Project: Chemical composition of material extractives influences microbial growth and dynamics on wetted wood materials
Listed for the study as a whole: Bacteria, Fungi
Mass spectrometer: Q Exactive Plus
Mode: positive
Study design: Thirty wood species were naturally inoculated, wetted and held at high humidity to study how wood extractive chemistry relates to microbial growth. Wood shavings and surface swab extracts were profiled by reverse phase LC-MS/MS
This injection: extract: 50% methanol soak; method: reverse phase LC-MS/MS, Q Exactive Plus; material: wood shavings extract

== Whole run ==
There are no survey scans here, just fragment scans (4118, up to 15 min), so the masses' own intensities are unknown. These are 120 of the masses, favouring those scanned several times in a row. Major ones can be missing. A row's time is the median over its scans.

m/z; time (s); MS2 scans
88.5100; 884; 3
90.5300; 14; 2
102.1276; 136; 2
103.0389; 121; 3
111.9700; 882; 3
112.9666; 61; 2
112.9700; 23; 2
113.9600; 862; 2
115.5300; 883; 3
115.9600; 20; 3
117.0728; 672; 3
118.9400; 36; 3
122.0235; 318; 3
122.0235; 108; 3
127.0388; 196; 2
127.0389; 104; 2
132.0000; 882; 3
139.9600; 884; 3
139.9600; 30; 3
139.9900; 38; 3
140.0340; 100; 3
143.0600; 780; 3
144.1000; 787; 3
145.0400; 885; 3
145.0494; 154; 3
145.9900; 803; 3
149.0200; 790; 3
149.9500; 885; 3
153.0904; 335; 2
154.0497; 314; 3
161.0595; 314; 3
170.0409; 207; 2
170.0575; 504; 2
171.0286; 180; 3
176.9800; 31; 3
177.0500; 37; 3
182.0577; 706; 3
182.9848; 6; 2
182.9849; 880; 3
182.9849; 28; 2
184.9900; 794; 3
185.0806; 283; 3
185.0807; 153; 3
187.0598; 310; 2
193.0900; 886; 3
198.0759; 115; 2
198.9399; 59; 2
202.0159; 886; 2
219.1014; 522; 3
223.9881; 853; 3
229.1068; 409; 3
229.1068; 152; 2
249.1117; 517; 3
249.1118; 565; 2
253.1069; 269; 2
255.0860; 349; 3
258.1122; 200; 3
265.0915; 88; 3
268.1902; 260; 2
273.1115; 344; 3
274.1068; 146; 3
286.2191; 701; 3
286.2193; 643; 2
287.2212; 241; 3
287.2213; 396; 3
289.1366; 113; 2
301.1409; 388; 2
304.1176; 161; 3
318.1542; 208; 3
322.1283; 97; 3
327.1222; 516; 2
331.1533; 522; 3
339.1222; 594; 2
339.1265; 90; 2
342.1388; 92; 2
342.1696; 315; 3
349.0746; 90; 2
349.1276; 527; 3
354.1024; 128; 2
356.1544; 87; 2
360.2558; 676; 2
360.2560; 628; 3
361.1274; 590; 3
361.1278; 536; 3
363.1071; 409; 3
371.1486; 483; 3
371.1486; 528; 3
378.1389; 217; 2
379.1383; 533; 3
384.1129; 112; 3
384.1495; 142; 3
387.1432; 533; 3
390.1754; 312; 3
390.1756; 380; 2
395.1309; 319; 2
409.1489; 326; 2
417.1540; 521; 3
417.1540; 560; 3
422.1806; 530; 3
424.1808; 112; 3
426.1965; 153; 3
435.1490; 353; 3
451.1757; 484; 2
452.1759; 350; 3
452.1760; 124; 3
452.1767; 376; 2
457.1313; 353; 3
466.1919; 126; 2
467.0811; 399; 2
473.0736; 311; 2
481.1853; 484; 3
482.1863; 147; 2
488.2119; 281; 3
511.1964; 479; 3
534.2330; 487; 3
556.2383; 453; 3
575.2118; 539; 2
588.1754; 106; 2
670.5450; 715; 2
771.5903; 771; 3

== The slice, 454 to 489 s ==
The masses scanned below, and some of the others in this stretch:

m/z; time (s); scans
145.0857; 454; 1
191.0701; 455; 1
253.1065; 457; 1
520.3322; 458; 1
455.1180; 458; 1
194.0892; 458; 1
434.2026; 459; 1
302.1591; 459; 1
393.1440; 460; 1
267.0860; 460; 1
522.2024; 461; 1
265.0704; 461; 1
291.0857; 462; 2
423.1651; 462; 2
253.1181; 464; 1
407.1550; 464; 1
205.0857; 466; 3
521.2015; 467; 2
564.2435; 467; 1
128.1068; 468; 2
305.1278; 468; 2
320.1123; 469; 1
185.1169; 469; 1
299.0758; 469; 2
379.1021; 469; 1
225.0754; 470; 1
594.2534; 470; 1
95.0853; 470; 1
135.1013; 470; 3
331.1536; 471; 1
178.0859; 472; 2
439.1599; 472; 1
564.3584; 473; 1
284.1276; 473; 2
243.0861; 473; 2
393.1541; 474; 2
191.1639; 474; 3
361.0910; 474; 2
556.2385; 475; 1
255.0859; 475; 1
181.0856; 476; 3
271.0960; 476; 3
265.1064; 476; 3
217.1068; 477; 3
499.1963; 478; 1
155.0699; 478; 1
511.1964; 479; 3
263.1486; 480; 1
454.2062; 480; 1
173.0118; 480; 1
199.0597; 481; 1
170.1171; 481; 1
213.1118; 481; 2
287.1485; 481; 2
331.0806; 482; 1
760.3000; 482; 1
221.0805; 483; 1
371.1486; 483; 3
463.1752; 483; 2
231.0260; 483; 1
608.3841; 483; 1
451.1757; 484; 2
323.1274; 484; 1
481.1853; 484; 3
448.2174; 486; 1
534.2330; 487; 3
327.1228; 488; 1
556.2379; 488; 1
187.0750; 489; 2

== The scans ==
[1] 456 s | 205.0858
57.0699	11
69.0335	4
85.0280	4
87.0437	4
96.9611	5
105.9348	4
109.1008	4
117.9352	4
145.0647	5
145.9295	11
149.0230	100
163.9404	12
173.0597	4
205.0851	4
Ion formula C12H13O3+; adduct and structure open.
Peak formulas, by exact mass: 205.0851 = C12H13O3+ precursor; 173.0597 = C11H9O2+ (loss of CH4O); 149.0230 = C8H5O3+ (loss of C4H8); 145.0647 = C10H9O+ (loss of C2H4O2); 87.0437 = C4H7O2+; 85.0280 = C4H5O2+; 57.0699 = C4H9+

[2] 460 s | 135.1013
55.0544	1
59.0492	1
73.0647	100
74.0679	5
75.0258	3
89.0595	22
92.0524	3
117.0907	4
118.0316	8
Ion formula C6H15O3+; adduct and structure open. Likely class: Organooxygen compounds.
Peak formulas, by exact mass: 89.0595 = C4H9O2+ (loss of C2H6O); 73.0647 = C4H9O+ (loss of C2H6O2)

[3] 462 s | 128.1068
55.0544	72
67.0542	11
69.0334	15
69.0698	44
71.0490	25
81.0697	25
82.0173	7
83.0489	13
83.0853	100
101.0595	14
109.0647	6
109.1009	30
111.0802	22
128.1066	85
Ion formula C7H14NO+; adduct and structure open.
Peak formulas, by exact mass: 128.1066 = C7H14NO+ precursor; 111.0802 = C7H11O+ (loss of NH3); 83.0853 = C6H11+ (loss of CH3NO); 83.0489 = C5H7O+ (loss of C2H7N); 81.0697 = C6H9+ (loss of CH5NO); 71.0490 = C4H7O+ (loss of C3H7N); 69.0698 = C5H9+ (loss of C2H5NO); 69.0334 = C4H5O+ (loss of C3H9N); 67.0542 = C5H7+ (loss of C2H7NO); 55.0544 = C4H7+ (loss of C3H7NO)

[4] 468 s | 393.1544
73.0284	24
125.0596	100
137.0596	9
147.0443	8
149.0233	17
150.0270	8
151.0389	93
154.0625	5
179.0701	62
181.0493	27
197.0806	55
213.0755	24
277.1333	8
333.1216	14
Ion formula C20H25O8+; adduct and structure open. Likely class: Organooxygen compounds.
Peak formulas, by exact mass: 213.0755 = C10H13O5+; 197.0806 = C10H13O4+; 181.0493 = C9H9O4+; 179.0701 = C10H11O3+; 151.0389 = C8H7O3+; 149.0233 = C8H5O3+; 147.0443 = C9H7O2+; 137.0596 = C8H9O2+; 125.0596 = C7H9O2+; 73.0284 = C3H5O2+

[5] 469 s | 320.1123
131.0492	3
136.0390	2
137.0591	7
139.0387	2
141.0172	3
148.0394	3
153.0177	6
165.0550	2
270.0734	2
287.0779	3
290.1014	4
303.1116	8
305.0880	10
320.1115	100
Best ion formula, uncertain: C16H18NO6+.
Peak formulas, by exact mass: 320.1115 = C16H18NO6+ precursor; 305.0880 = C15H15NO6+•; 290.1014 = C15H16NO5+ (loss of CH2O); 287.0779 = C15H13NO5+•; 165.0550 = C9H9O3+; 153.0177 = C7H5O4+; 148.0394 = C8H6NO2+; 141.0172 = C6H5O4+; 139.0387 = C7H7O3+; 137.0591 = C8H9O2+; 136.0390 = C7H6NO2+; 131.0492 = C9H7O+

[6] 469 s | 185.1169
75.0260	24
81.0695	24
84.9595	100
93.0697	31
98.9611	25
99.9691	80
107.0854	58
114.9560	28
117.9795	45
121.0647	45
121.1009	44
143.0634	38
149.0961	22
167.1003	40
Ion formula C10H17O3+; adduct and structure open. This ion alone may not settle the call. Some main peaks are unassigned, so the spectrum may be mixed.

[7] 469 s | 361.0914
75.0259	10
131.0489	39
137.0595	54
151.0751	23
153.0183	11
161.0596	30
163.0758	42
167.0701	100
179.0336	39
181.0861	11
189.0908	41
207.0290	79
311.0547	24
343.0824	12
Ion C18H17O8+, likely [M+H]+ of C18H16O8; structure open.
Peak formulas, by exact mass: 311.0547 = C17H11O6+; 207.0290 = C10H7O5+; 189.0908 = C12H13O2+; 181.0861 = C10H13O3+; 179.0336 = C9H7O4+; 167.0701 = C9H11O3+; 163.0758 = C10H11O2+; 161.0596 = C10H9O2+; 153.0183 = C7H5O4+; 151.0751 = C9H11O2+; 137.0595 = C8H9O2+; 131.0489 = C9H7O+

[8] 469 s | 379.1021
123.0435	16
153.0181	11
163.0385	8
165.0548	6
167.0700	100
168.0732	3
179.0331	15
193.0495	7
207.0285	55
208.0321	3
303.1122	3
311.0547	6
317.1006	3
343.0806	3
Ion C18H19O9+, likely [M+H]+ of C18H18O9; structure open.
Peak formulas, by exact mass: 311.0547 = C17H11O6+; 207.0285 = C10H7O5+; 193.0495 = C10H9O4+; 179.0331 = C9H7O4+; 167.0700 = C9H11O3+; 165.0548 = C9H9O3+; 163.0385 = C9H7O3+; 153.0181 = C7H5O4+; 123.0435 = C7H7O2+

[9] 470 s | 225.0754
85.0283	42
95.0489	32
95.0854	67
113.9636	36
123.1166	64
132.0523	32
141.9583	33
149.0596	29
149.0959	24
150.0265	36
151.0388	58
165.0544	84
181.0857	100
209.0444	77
Ion C11H13O5+, likely [M+H]+ of C11H12O5; structure open.
Peak formulas, by exact mass: 209.0444 = C10H9O5+ (loss of CH4); 181.0857 = C10H13O3+ (loss of CO2); 165.0544 = C9H9O3+ (loss of C2H4O2); 151.0388 = C8H7O3+ (loss of C3H6O2); 149.0596 = C9H9O2+ (loss of C2H4O3); 95.0854 = C7H11+; 95.0489 = C6H7O+; 85.0283 = C4H5O2+

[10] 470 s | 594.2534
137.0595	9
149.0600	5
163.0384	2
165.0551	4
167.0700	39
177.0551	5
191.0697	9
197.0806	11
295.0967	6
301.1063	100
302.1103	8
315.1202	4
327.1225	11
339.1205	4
Ion C29H40NO12+, likely [M+NH4]+ of C29H36O12; structure open.
Peak formulas, by exact mass: 327.1225 = C19H19O5+; 301.1063 = C17H17O5+; 295.0967 = C18H15O4+; 197.0806 = C10H13O4+; 191.0697 = C11H11O3+; 177.0551 = C10H9O3+; 167.0700 = C9H11O3+; 165.0551 = C9H9O3+; 149.0600 = C9H9O2+; 137.0595 = C8H9O2+

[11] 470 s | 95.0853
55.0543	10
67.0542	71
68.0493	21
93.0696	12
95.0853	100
Ion formula C7H11+; adduct and structure open. Possibly formed in the source.
Peak formulas, by exact mass: 95.0853 = C7H11+ precursor; 67.0542 = C5H7+ (loss of C2H4); 55.0543 = C4H7+ (loss of C3H4)

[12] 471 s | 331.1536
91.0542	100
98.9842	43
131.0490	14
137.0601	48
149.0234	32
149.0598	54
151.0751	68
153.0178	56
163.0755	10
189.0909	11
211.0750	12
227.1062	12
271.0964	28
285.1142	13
Ion C19H23O5+, likely [M+H]+ of C19H22O5; structure open.
Peak formulas, by exact mass: 271.0964 = C16H15O4+ (loss of C3H8O); 227.1062 = C15H15O2+; 211.0750 = C14H11O2+; 189.0909 = C12H13O2+; 163.0755 = C10H11O2+; 153.0178 = C7H5O4+; 151.0751 = C9H11O2+; 149.0598 = C9H9O2+; 149.0234 = C8H5O3+; 137.0601 = C8H9O2+; 131.0490 = C9H7O+; 91.0542 = C7H7+

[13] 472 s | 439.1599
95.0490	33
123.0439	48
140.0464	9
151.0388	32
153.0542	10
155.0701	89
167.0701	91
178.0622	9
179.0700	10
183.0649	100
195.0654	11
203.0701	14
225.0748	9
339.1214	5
Ion C21H27O10+, likely [M+H]+ of C21H26O10; structure open.
Peak formulas, by exact mass: 339.1214 = C20H19O5+; 225.0748 = C11H13O5+; 203.0701 = C12H11O3+; 195.0654 = C10H11O4+; 183.0649 = C9H11O4+; 179.0700 = C10H11O3+; 167.0701 = C9H11O3+; 155.0701 = C8H11O3+; 153.0542 = C8H9O3+; 151.0388 = C8H7O3+; 123.0439 = C7H7O2+; 95.0490 = C6H7O+
Structure candidates for C21H26O10 [M+H]+, most likely first: COc1cc(C(O)C(CO)Oc2c(OC)cc(C(=O)CO)cc2OC)cc(OC)c1O (in silico) 0.19; none of these 0.81

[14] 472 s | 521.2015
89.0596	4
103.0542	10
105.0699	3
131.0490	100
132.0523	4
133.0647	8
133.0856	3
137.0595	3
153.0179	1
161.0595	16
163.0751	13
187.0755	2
Ion formula C26H33O11+; adduct and structure open.
Peak formulas, by exact mass: 163.0751 = C10H11O2+; 161.0595 = C10H9O2+; 133.0647 = C9H9O+; 131.0490 = C9H7O+; 103.0542 = C8H7+; 89.0596 = C4H9O2+

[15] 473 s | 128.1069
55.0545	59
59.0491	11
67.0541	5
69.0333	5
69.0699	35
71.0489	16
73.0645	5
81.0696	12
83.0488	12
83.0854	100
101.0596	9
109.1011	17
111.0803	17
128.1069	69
Ion formula C7H14NO+; adduct and structure open. Possibly formed in the source.
Peak formulas, by exact mass: 128.1069 = C7H14NO+ precursor; 111.0803 = C7H11O+ (loss of NH3); 83.0854 = C6H11+ (loss of CH3NO); 83.0488 = C5H7O+ (loss of C2H7N); 81.0696 = C6H9+ (loss of CH5NO); 73.0645 = C4H9O+ (loss of C3H5N); 71.0489 = C4H7O+ (loss of C3H7N); 69.0699 = C5H9+ (loss of C2H5NO); 69.0333 = C4H5O+ (loss of C3H9N); 67.0541 = C5H7+ (loss of C2H7NO); 59.0491 = C3H7O+ (loss of C4H7N); 55.0545 = C4H7+ (loss of C3H7NO)

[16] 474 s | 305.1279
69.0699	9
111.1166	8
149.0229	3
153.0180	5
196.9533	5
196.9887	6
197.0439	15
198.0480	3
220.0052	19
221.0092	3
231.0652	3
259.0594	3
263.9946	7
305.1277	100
By mass alone: 111.1166 C8H15+, 69.0699 C5H9+.

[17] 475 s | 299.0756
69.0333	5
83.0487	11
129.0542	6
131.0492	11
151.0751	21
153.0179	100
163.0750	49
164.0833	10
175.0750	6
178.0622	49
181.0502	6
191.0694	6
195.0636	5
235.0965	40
Best ion formula, uncertain: C13H15O8+.
Peak formulas, by exact mass: 191.0694 = C11H11O3+; 181.0502 = C9H9O4+; 178.0622 = C10H10O3+•; 175.0750 = C11H11O2+; 164.0833 = C10H12O2+•; 163.0750 = C10H11O2+; 153.0179 = C7H5O4+; 151.0751 = C9H11O2+; 131.0492 = C9H7O+; 129.0542 = C6H9O3+; 83.0487 = C5H7O+; 69.0333 = C4H5O+
Structure candidates for C13H14O8 [M+H]+, most likely first: O=C(OC1COC2C(O)COC12)c1cc(O)c(O)c(O)c1 0.33; none of these 0.67

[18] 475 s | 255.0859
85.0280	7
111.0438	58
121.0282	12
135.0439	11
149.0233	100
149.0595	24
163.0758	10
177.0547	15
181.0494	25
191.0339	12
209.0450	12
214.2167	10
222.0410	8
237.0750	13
Ion C12H15O6+, likely [M+H]+ of C12H14O6; structure open.
Peak formulas, by exact mass: 237.0750 = C12H13O5+ (loss of H2O); 209.0450 = C10H9O5+ (loss of C2H6O); 191.0339 = C10H7O4+; 181.0494 = C9H9O4+ (loss of C3H6O2); 177.0547 = C10H9O3+ (loss of C2H6O3); 163.0758 = C10H11O2+ (loss of C2H4O4); 149.0595 = C9H9O2+; 149.0233 = C8H5O3+; 135.0439 = C8H7O2+; 121.0282 = C7H5O2+; 111.0438 = C6H7O2+; 85.0280 = C4H5O2+

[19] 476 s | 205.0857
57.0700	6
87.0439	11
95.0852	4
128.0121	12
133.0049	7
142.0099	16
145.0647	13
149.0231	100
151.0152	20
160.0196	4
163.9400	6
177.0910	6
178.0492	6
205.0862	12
Ion formula C12H13O3+; adduct and structure open.
Peak formulas, by exact mass: 205.0862 = C12H13O3+ precursor; 177.0910 = C11H13O2+ (loss of CO); 149.0231 = C8H5O3+ (loss of C4H8); 145.0647 = C10H9O+ (loss of C2H4O2); 87.0439 = C4H7O2+; 57.0700 = C4H9+

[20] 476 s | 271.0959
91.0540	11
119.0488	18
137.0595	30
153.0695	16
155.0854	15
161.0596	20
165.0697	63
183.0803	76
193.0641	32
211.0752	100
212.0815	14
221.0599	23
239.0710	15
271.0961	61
Ion formula C16H15O4+; adduct and structure open. Likely class: Stilbenes.
Peak formulas, by exact mass: 271.0961 = C16H15O4+ precursor; 221.0599 = C15H9O2+; 211.0752 = C14H11O2+ (loss of C2H4O2); 193.0641 = C14H9O+ (loss of C2H6O3); 183.0803 = C13H11O+ (loss of C3H4O3); 165.0697 = C13H9+; 161.0596 = C10H9O2+; 155.0854 = C12H11+; 153.0695 = C12H9+; 137.0595 = C8H9O2+; 119.0488 = C8H7O+; 91.0540 = C7H7+

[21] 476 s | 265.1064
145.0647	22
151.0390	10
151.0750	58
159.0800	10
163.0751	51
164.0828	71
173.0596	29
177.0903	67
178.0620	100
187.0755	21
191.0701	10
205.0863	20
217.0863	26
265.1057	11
Ion formula C14H17O5+; adduct and structure open.
Peak formulas, by exact mass: 265.1057 = C14H17O5+ precursor; 217.0863 = C13H13O3+ (loss of CH4O2); 205.0863 = C12H13O3+ (loss of C2H4O2); 191.0701 = C11H11O3+ (loss of C3H6O2); 187.0755 = C12H11O2+ (loss of C2H6O3); 178.0620 = C10H10O3+•; 177.0903 = C11H13O2+ (loss of C3H4O3); 173.0596 = C11H9O2+ (loss of C3H8O3); 164.0828 = C10H12O2+•; 163.0751 = C10H11O2+; 159.0800 = C11H11O+; 151.0750 = C9H11O2+; 151.0390 = C8H7O3+; 145.0647 = C10H9O+

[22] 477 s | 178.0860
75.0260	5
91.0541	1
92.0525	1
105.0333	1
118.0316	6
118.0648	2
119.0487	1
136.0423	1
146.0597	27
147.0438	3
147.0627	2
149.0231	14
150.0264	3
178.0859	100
Ion formula C10H12NO2+; adduct and structure open.
Peak formulas, by exact mass: 178.0859 = C10H12NO2+ precursor; 147.0438 = C9H7O2+ (loss of CH5N); 146.0597 = C9H8NO+ (loss of CH4O); 119.0487 = C8H7O+ (loss of C2H5NO); 118.0648 = C8H8N+ (loss of C2H4O2); 91.0541 = C7H7+ (loss of C3H5NO2)

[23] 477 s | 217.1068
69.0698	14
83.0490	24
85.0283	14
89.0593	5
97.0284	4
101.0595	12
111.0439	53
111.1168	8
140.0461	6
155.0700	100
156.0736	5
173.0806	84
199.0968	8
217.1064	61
Ion formula C10H17O5+; adduct and structure open.
Peak formulas, by exact mass: 217.1064 = C10H17O5+ precursor; 199.0968 = C10H15O4+ (loss of H2O); 173.0806 = C8H13O4+ (loss of C2H4O); 155.0700 = C8H11O3+ (loss of C2H6O2); 111.1168 = C8H15+; 111.0439 = C6H7O2+; 101.0595 = C5H9O2+; 89.0593 = C4H9O2+; 85.0283 = C4H5O2+; 83.0490 = C5H7O+; 69.0698 = C5H9+

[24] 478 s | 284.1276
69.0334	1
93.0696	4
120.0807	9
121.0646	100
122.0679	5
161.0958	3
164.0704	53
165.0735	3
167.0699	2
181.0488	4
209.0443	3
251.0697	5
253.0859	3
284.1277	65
Ion C17H18NO3+, likely [M+H]+ of C17H17NO3; structure open.
Peak formulas, by exact mass: 284.1277 = C17H18NO3+ precursor; 164.0704 = C9H10NO2+; 121.0646 = C8H9O+; 120.0807 = C8H10N+

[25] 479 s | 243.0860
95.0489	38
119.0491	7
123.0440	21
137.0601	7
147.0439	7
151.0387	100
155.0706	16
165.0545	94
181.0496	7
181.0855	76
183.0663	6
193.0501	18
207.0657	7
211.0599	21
Ion C11H15O6+, likely [M+H]+ of C11H14O6; structure open.
Peak formulas, by exact mass: 211.0599 = C10H11O5+ (loss of CH4O); 207.0657 = C11H11O4+ (loss of 2 H2O); 193.0501 = C10H9O4+; 181.0855 = C10H13O3+ (loss of CH2O3); 181.0496 = C9H9O4+ (loss of C2H6O2); 165.0545 = C9H9O3+ (loss of C2H6O3); 155.0706 = C8H11O3+ (loss of C3H4O3); 151.0387 = C8H7O3+ (loss of C3H8O3); 147.0439 = C9H7O2+; 137.0601 = C8H9O2+; 123.0440 = C7H7O2+; 119.0491 = C8H7O+; 95.0489 = C6H7O+

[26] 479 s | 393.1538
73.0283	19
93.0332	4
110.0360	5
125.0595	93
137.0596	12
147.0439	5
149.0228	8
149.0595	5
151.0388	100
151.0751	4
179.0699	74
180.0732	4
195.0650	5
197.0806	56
Ion formula C20H25O8+; adduct and structure open. Likely class: Organooxygen compounds.
Peak formulas, by exact mass: 197.0806 = C10H13O4+; 195.0650 = C10H11O4+; 179.0699 = C10H11O3+; 151.0751 = C9H11O2+; 151.0388 = C8H7O3+; 149.0595 = C9H9O2+; 149.0228 = C8H5O3+; 147.0439 = C9H7O2+; 137.0596 = C8H9O2+; 125.0595 = C7H9O2+; 93.0332 = C6H5O+; 73.0283 = C3H5O2+

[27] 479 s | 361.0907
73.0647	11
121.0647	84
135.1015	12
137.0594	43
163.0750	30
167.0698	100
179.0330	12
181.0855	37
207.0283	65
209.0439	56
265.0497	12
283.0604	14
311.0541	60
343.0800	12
Best ion formula, uncertain: C18H17O8+.
Peak formulas, by exact mass: 343.0800 = C18H15O7+ (loss of H2O); 311.0541 = C17H11O6+; 283.0604 = C16H11O5+ (loss of C2H6O3); 265.0497 = C16H9O4+; 209.0439 = C10H9O5+; 207.0283 = C10H7O5+; 181.0855 = C10H13O3+; 179.0330 = C9H7O4+; 167.0698 = C9H11O3+; 163.0750 = C10H11O2+; 137.0594 = C8H9O2+; 121.0647 = C8H9O+; 73.0647 = C4H9O+

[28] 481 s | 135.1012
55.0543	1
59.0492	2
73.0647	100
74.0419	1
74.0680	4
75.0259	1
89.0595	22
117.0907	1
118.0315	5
Ion formula C6H15O3+; adduct and structure open. Likely class: Organooxygen compounds.
Peak formulas, by exact mass: 89.0595 = C4H9O2+ (loss of C2H6O); 73.0647 = C4H9O+ (loss of C2H6O2)

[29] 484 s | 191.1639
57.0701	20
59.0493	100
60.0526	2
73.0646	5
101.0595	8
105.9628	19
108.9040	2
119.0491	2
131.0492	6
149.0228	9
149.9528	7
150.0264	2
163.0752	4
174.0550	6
Ion C10H23O3+, likely [M+H]+ of C10H22O3; structure open. Likely class: Organooxygen compounds.
Peak formulas, by exact mass: 101.0595 = C5H9O2+; 73.0646 = C4H9O+; 59.0493 = C3H7O+; 57.0701 = C4H9+
Structure candidates for C10H22O3 [M+H]+, most likely first: 1-(1-butoxypropan-2-yloxy)propan-2-ol, CCCCOCC(C)OCC(C)O 0.20; 2-(2-butoxypropoxy)propan-1-ol, CCCCOC(C)COC(C)CO 0.04; none of these 0.76

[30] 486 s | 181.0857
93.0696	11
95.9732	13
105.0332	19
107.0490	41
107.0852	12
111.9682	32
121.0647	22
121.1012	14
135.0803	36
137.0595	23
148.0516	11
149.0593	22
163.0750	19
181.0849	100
Ion formula C10H13O3+; adduct and structure open.
Peak formulas, by exact mass: 181.0849 = C10H13O3+ precursor; 163.0750 = C10H11O2+ (loss of H2O); 149.0593 = C9H9O2+ (loss of CH4O); 148.0516 = C9H8O2+•; 137.0595 = C8H9O2+ (loss of C2H4O); 135.0803 = C9H11O+ (loss of CH2O2); 121.0647 = C8H9O+ (loss of C2H4O2); 107.0852 = C8H11+ (loss of C2H2O3); 107.0490 = C7H7O+ (loss of C3H6O2); 105.0332 = C7H5O+ (loss of C3H8O2); 93.0696 = C7H9+ (loss of C3H4O3)

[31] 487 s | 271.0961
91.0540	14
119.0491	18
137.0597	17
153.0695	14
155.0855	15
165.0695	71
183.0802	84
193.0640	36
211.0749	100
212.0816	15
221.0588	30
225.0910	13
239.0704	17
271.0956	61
Ion formula C16H15O4+; adduct and structure open. Likely class: Stilbenes. Possibly formed in the source.
Peak formulas, by exact mass: 271.0956 = C16H15O4+ precursor; 239.0704 = C15H11O3+ (loss of CH4O); 225.0910 = C15H13O2+ (loss of CH2O2); 221.0588 = C15H9O2+; 211.0749 = C14H11O2+ (loss of C2H4O2); 193.0640 = C14H9O+ (loss of C2H6O3); 183.0802 = C13H11O+ (loss of C3H4O3); 165.0695 = C13H9+; 155.0855 = C12H11+; 153.0695 = C12H9+; 137.0597 = C8H9O2+; 119.0491 = C8H7O+; 91.0540 = C7H7+

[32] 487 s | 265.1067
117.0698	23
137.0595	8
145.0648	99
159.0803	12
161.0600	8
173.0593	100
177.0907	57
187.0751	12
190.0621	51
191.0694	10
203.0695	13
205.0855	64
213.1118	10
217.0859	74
Ion formula C14H17O5+; adduct and structure open.
Peak formulas, by exact mass: 217.0859 = C13H13O3+ (loss of CH4O2); 205.0855 = C12H13O3+ (loss of C2H4O2); 203.0695 = C12H11O3+ (loss of C2H6O2); 191.0694 = C11H11O3+ (loss of C3H6O2); 190.0621 = C11H10O3+•; 187.0751 = C12H11O2+ (loss of C2H6O3); 177.0907 = C11H13O2+ (loss of C3H4O3); 173.0593 = C11H9O2+ (loss of C3H8O3); 161.0600 = C10H9O2+; 159.0803 = C11H11O+; 145.0648 = C10H9O+; 137.0595 = C8H9O2+; 117.0698 = C9H9+

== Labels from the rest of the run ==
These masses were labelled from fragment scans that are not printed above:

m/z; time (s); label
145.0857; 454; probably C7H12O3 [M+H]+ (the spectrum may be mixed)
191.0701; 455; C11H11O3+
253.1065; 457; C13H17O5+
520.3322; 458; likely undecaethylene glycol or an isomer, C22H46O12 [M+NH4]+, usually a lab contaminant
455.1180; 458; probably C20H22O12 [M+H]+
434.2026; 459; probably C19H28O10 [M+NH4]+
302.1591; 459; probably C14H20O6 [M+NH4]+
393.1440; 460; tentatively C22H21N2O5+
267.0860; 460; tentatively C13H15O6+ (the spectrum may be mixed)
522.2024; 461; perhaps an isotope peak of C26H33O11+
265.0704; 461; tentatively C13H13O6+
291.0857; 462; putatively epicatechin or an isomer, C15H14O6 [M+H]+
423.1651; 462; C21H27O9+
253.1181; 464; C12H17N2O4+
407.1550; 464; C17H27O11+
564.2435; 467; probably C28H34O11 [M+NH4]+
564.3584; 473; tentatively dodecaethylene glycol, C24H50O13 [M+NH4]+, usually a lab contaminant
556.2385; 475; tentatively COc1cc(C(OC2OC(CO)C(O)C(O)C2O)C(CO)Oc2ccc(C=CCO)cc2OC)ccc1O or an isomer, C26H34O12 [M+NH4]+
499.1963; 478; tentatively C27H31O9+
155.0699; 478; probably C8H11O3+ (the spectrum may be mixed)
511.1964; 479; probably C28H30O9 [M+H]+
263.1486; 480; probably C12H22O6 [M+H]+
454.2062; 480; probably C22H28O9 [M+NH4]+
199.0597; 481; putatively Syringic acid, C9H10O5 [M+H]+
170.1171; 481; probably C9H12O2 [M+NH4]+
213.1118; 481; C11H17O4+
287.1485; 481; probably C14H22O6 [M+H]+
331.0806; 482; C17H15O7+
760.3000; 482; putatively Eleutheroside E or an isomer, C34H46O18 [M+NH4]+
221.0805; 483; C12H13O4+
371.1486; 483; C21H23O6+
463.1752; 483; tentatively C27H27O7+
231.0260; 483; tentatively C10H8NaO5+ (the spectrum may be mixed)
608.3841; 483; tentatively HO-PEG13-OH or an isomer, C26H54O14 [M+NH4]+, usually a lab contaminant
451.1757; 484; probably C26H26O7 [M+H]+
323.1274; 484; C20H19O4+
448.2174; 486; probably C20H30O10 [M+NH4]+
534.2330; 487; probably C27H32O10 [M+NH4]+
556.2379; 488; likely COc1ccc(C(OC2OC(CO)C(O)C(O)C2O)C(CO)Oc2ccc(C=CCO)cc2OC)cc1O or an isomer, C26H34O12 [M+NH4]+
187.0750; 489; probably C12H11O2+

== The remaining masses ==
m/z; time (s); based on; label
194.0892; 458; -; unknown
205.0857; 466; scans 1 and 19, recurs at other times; C12H13O3+ (perhaps background, or a peak's tail)
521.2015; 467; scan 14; C26H33O11+
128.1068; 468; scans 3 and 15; C7H14NO+
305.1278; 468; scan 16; unknown
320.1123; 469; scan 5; tentatively C16H18NO6+
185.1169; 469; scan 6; probably C10H17O3+ (the spectrum may be mixed)
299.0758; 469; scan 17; tentatively C13H15O8+
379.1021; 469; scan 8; probably C18H18O9 [M+H]+
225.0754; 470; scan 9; probably C11H12O5 [M+H]+
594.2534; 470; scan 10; probably C29H36O12 [M+NH4]+
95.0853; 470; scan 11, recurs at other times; C7H11+ (perhaps background, or a peak's tail)
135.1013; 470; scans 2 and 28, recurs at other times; C6H15O3+ (perhaps background, or a peak's tail)
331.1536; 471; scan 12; probably C19H22O5 [M+H]+
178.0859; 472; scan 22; C10H12NO2+
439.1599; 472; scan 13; probably C21H26O10 [M+H]+
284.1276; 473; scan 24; probably C17H17NO3 [M+H]+
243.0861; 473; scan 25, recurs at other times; probably C11H14O6 [M+H]+ (perhaps background, or a peak's tail)
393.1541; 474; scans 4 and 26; C20H25O8+
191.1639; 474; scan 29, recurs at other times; probably C10H22O3 [M+H]+ (perhaps background, or a peak's tail)
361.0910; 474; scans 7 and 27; probably C18H16O8 [M+H]+
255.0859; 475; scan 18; probably C12H14O6 [M+H]+
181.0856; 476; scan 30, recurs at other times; C10H13O3+ (perhaps background, or a peak's tail)
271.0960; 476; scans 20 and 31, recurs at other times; C16H15O4+ (perhaps background, or a peak's tail)
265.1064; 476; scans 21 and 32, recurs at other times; C14H17O5+ (perhaps background, or a peak's tail)
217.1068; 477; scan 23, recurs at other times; C10H17O5+ (perhaps background, or a peak's tail)
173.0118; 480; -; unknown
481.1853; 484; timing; probably [M+H-2H2O]+ of the molecule that gives 534.2330 (C27H32O10)
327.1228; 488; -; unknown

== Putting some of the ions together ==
- At 487 s, 2 masses probably come from one molecule, C27H32O10: 534.2330 [M+NH4]+ and 481.1853 [M+H-2H2O]+.